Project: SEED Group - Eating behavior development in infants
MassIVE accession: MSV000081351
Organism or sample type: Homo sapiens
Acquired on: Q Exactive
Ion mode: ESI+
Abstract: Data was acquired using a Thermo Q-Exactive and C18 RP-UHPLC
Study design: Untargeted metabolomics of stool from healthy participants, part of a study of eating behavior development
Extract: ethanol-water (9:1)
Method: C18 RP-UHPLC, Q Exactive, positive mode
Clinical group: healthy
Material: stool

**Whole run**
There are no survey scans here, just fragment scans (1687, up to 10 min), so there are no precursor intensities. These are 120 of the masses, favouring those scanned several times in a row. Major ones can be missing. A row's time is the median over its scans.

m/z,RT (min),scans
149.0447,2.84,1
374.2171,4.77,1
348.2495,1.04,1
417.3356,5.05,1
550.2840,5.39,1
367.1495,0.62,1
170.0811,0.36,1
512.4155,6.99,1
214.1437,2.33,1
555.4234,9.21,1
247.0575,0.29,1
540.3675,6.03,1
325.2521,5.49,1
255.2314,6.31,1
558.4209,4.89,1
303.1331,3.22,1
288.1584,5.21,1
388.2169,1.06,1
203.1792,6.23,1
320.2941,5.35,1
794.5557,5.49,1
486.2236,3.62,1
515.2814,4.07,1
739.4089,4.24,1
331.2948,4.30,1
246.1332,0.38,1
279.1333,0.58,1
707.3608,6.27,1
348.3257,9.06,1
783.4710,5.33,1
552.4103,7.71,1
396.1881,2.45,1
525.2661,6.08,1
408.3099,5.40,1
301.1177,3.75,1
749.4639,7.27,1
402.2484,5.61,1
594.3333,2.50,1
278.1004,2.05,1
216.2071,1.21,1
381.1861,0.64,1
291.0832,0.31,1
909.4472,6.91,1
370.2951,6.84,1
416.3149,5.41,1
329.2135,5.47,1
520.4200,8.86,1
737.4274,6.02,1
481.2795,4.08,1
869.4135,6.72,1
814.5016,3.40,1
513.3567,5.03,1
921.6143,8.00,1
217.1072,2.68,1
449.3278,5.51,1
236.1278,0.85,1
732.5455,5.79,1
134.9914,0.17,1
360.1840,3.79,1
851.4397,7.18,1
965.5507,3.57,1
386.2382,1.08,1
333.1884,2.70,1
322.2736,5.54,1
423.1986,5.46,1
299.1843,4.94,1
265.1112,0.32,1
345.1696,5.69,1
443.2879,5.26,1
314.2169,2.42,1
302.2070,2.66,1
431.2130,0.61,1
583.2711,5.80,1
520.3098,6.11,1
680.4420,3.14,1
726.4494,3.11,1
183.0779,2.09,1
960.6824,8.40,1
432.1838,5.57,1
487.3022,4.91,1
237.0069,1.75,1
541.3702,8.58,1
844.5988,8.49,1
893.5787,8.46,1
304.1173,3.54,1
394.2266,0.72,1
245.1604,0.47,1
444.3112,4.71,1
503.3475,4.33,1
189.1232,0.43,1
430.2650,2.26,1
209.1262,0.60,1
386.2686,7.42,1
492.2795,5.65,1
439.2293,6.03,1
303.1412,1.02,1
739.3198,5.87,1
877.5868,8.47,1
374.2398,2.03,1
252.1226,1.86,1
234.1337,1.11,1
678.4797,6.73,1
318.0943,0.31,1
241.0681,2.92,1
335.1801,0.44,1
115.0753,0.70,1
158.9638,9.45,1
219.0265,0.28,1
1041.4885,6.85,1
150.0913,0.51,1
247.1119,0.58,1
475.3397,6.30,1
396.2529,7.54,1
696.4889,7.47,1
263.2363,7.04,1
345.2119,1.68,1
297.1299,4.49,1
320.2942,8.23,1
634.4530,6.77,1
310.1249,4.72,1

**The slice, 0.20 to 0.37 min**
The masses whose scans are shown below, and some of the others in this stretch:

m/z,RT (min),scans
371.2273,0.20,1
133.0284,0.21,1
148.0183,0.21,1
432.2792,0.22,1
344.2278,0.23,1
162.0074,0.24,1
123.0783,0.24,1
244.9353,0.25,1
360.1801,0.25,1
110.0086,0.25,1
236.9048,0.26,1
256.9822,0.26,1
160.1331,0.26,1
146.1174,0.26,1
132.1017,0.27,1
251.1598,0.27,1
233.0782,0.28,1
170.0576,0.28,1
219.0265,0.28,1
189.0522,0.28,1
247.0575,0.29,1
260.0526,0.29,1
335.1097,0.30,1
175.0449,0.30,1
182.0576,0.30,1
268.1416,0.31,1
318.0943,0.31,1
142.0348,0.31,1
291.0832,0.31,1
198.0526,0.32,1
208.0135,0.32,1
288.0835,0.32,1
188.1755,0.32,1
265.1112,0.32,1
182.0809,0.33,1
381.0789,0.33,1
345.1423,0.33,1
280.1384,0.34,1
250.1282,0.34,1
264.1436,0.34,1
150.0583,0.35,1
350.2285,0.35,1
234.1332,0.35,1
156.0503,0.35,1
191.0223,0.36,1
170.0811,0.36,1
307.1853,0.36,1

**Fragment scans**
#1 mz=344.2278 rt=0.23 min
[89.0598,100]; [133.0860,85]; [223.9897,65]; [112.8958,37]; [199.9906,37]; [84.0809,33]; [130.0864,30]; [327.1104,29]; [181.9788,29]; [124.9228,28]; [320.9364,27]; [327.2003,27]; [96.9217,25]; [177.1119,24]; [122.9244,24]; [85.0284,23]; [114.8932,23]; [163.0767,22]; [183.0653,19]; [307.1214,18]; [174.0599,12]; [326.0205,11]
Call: Tentative composition C14H34NO8+.

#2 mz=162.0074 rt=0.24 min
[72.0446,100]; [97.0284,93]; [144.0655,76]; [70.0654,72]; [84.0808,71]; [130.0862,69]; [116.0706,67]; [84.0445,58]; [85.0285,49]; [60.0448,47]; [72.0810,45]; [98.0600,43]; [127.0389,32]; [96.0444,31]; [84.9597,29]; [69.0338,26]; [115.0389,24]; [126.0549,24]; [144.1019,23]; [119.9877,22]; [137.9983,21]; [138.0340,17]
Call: Likely inorganic or metal-containing ion. A better scan would help confirm this. Confidence 0.75.

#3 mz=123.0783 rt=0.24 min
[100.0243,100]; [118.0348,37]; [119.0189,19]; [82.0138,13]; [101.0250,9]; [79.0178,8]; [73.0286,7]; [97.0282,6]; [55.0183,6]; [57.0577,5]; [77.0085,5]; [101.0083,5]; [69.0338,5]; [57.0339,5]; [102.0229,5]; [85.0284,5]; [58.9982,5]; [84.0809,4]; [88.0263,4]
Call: Not annotated.

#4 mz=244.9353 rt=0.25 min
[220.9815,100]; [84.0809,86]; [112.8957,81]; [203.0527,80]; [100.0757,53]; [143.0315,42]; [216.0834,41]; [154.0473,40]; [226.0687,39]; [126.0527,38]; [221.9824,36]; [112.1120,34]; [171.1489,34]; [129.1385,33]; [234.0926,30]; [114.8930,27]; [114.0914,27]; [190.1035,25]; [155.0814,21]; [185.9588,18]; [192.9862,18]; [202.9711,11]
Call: Unknown.

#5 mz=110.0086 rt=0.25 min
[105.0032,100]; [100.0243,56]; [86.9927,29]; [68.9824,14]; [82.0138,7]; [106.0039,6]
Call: Likely magnesium adduct ion: MgC3H4NO2+. Confidence 0.96.

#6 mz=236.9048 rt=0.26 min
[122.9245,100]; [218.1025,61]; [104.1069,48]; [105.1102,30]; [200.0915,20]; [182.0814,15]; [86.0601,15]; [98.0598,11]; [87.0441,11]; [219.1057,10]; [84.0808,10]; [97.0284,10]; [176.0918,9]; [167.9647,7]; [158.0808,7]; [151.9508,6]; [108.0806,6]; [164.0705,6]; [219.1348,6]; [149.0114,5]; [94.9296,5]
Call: No annotation.

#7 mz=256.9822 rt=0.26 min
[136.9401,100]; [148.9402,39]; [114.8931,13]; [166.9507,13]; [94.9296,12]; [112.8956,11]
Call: Likely inorganic or metal-containing ion. Confidence 0.80.

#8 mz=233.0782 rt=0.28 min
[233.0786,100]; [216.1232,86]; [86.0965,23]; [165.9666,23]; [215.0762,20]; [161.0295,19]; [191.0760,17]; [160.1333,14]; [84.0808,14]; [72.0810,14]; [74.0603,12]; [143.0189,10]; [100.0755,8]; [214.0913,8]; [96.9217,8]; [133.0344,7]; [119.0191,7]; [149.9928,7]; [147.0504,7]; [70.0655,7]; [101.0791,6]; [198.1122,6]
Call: Low-mass fragments fit 86.0965 C5H12N+, 84.0808 C5H10N+, 74.0603 C3H8NO+, 72.0810 C4H10N+, 70.0655 C4H8N+.

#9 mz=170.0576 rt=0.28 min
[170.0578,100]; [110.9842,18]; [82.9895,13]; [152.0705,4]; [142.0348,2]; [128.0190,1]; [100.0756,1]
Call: Likely formula C6H13NO2 ([M+K]+, ion C6H13KNO2+). This ion alone may not settle the call. Confidence 0.85.
Peak assignments:
  170.0578 = precursor
  110.9842 = C3H4KO2+ loss of C3H9N
  100.0756 = C5H10NO+ loss of CH3KO
  82.9895 = C2H4KO+ loss of C4H9NO

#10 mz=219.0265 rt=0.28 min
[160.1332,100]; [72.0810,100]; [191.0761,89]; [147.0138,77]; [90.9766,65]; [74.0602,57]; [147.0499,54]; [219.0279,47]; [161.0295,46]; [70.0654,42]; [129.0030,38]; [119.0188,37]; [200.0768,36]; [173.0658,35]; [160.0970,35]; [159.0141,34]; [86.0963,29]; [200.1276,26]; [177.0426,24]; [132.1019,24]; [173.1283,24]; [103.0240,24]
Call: Low-mass fragments fit 74.0602 C3H8NO+, 70.0654 C4H8N+.

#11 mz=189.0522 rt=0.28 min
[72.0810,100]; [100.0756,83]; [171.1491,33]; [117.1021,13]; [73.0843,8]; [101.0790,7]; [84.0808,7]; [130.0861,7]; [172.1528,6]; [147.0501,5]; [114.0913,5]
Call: Tentative composition C9H10NaO3+. This ion alone may not settle the call. Much of the strong signal is not assigned to this ion.

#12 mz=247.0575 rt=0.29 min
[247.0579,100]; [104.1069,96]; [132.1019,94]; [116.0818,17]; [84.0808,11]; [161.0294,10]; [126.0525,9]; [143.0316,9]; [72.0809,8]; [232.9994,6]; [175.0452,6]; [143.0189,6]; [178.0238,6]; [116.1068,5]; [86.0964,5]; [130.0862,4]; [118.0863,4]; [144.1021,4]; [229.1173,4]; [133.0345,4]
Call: Low-mass fragments fit 116.0818 C4H10N3O+, 84.0808 C5H10N+, 72.0809 C4H10N+.

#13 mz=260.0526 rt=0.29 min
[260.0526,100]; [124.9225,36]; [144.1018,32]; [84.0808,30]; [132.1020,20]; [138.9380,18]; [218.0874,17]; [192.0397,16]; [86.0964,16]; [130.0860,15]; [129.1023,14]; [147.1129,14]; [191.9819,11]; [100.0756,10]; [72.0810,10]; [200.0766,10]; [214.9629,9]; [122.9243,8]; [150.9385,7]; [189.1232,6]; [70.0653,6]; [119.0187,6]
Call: Tentative composition C8H15KNO6+. This ion alone may not settle the call.

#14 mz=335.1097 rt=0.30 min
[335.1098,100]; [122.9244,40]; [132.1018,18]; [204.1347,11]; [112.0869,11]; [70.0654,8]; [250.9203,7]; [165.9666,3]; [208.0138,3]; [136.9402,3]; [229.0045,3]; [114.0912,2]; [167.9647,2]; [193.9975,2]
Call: Low-mass fragments fit 112.0869 C5H10N3+, 70.0654 C4H8N+.

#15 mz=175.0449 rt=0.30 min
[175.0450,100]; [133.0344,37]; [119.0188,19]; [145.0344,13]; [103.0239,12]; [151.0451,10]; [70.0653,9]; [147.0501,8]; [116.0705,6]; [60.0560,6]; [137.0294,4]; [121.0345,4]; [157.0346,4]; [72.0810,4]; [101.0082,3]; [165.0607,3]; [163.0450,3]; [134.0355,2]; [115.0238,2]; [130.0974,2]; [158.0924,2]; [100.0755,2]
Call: Mass differences fit H2O to 157.0346, CO to 147.0501, CH2O to 145.0344, C2H2O to 133.0344.

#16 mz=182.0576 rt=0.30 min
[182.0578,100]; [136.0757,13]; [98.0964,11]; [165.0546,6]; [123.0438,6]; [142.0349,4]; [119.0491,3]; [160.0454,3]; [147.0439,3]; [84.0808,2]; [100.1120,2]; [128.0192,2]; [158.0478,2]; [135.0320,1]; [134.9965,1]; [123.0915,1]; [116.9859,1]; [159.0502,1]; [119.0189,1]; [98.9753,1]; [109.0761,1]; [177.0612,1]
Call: Tentative composition C7H13KNO2+. This ion alone may not settle the call.

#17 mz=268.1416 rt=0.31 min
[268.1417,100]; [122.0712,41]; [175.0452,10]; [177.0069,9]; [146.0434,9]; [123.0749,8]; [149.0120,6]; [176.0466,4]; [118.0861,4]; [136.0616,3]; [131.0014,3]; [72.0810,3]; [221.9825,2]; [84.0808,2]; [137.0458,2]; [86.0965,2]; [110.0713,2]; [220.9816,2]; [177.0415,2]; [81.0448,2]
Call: Tentative composition C11H18N5O3+. A better scan would help confirm this. Confidence 0.64.
Peak assignments:
  268.1417 = precursor
  137.0458 = C5H5N4O+ loss of C6H13NO2
  136.0616 = C5H6N5+ loss of C6H12O3
  122.0712 = C6H8N3+ loss of C5H10N2O3
  118.0861 = C5H12NO2+ loss of C6H6N4O
  110.0713 = C5H8N3+ loss of C6H10N2O3
  86.0965 = C5H12N+ loss of C6H6N4O3
  84.0808 = C5H10N+ loss of C6H8N4O3
  81.0448 = C4H5N2+ loss of C7H13N3O3
  72.0810 = C4H10N+ loss of C7H8N4O3

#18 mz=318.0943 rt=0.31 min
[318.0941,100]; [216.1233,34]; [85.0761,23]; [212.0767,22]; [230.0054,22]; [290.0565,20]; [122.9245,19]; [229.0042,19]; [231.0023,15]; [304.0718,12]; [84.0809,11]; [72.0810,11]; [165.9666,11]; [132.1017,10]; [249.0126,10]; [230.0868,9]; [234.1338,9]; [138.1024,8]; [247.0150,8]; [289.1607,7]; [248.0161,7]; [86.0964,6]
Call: Low-mass fragments fit 138.1024 C7H12N3+, 86.0964 C5H12N+, 85.0761 C4H9N2+, 84.0809 C5H10N+, 72.0810 C4H10N+.

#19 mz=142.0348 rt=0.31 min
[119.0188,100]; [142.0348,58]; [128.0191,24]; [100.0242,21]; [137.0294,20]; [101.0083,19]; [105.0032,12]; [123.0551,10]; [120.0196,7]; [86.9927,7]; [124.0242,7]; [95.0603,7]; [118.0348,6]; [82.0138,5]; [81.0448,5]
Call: Mass differences fit C2H2O to 100.0242.

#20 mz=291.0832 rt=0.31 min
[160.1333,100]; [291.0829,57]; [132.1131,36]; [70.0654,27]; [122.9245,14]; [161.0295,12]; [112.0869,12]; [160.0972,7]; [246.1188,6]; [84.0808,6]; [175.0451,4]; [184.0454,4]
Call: Low-mass fragments fit 160.0972 C7H14NO3+, 112.0869 C5H10N3+, 84.0808 C5H10N+, 70.0654 C4H8N+.

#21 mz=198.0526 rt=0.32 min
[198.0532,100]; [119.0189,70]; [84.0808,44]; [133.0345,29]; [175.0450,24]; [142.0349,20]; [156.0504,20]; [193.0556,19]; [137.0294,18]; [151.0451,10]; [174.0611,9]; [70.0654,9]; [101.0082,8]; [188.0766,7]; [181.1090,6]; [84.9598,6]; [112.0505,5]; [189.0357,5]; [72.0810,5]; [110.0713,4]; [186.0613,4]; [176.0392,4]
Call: Tentative composition C7H13KNO3+. This ion alone may not settle the call.

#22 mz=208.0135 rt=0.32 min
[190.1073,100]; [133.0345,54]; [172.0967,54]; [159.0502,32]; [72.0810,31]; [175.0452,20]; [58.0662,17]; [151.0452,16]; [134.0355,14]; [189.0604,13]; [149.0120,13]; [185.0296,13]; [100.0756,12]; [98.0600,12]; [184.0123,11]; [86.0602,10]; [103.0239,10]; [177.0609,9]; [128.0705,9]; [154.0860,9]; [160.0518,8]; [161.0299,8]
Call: Likely inorganic or metal-containing ion. A better scan would help confirm this. Confidence 0.78.

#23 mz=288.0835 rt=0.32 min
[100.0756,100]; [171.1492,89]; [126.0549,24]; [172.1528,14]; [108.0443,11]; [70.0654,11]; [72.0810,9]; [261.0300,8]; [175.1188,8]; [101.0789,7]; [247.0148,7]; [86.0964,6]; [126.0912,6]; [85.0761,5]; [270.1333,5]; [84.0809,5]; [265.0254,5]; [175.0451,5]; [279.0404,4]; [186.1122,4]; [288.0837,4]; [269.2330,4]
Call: Low-mass fragments fit 126.0549 C6H8NO2+, 100.0756 C5H10NO+, 86.0964 C5H12N+, 85.0761 C4H9N2+, 72.0810 C4H10N+, 70.0654 C4H8N+.

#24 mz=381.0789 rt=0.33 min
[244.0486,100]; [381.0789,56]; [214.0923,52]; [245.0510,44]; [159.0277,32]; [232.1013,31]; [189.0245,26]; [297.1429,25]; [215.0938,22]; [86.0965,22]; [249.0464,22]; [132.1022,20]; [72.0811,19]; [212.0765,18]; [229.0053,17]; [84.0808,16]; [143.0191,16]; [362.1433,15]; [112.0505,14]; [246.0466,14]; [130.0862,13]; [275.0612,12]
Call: Low-mass fragments fit 132.1022 C6H14NO2+, 130.0862 C6H12NO2+, 112.0505 C4H6N3O+, 86.0965 C5H12N+, 84.0808 C5H10N+, 72.0811 C4H10N+.

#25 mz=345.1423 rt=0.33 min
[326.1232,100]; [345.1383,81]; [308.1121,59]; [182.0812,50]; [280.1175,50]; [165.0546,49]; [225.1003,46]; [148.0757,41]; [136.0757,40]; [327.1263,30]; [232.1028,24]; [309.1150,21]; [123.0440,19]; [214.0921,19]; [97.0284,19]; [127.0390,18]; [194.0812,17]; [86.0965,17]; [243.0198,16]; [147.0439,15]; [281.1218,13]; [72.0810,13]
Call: Low-mass fragments fit 136.0757 C8H10NO+, 127.0390 C6H7O3+, 123.0440 C7H7O2+, 97.0284 C5H5O2+, 86.0965 C5H12N+, 72.0810 C4H10N+.

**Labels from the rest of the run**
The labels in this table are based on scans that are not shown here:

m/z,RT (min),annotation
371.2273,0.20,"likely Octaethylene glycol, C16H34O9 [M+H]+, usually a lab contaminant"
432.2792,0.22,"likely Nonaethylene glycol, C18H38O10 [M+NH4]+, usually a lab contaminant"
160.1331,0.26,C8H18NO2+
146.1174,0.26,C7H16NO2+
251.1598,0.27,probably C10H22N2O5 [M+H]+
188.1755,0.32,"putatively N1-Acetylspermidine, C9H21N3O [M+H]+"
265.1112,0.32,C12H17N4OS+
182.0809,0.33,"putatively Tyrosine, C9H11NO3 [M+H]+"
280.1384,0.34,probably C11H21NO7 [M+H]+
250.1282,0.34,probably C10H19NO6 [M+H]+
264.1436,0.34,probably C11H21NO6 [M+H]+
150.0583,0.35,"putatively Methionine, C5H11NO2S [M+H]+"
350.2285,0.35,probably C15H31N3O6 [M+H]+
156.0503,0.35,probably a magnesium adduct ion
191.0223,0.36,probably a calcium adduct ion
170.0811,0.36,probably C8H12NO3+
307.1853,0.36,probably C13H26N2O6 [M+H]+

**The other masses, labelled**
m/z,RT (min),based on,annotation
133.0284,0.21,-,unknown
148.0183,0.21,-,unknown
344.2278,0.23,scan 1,tentatively C14H34NO8+
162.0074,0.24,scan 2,probably an inorganic or metal-containing ion
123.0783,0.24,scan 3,unknown
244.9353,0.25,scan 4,unknown
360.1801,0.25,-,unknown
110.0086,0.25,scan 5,probably a magnesium adduct ion
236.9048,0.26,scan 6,unknown
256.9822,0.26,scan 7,probably an inorganic or metal-containing ion
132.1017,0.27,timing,probably [M+H]+ of the molecule that gives 170.0576 (C6H13NO2)
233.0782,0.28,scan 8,unknown
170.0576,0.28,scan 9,probably C6H13NO2 [M+K]+
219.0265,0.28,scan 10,unknown
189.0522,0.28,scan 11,tentatively C9H10NaO3+ (the spectrum may be mixed)
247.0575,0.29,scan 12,unknown
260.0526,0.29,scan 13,tentatively C8H15KNO6+
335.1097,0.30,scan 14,unknown
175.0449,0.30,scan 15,unknown
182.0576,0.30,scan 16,tentatively C7H13KNO2+
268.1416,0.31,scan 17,tentatively C11H18N5O3+
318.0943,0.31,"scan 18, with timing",probably [M+K]+ of the molecule that gives 280.1384 (C11H21NO7)
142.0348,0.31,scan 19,unknown
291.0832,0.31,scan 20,unknown
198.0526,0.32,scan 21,tentatively C7H13KNO3+
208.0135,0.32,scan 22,probably an inorganic or metal-containing ion
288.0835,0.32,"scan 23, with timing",probably [M+K]+ of the molecule that gives 250.1282 (C10H19NO6)
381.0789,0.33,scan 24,unknown
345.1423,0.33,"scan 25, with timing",probably [M+K]+ of the molecule that gives 307.1853 (C13H26N2O6)
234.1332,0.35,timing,probably [M+H-NH3]+ of the molecule that gives 251.1598 (C10H22N2O5)

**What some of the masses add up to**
- At 0.27 min, 2 masses probably come from one molecule, C10H22N2O5: 251.1598 [M+H]+ and 234.1332 [M+H-NH3]+.
- At 0.28 min, 2 masses probably come from one molecule, C6H13NO2: 170.0576 [M+K]+ and 132.1017 [M+H]+.
- At 0.34 min, 2 masses probably come from one molecule, C11H21NO7: 280.1384 [M+H]+ and 318.0943 [M+K]+.
- At 0.34 min, 2 masses probably come from one molecule, C10H19NO6: 250.1282 [M+H]+ and 288.0835 [M+K]+.
- At 0.36 min, 2 masses probably come from one molecule, C13H26N2O6: 307.1853 [M+H]+ and 345.1423 [M+K]+.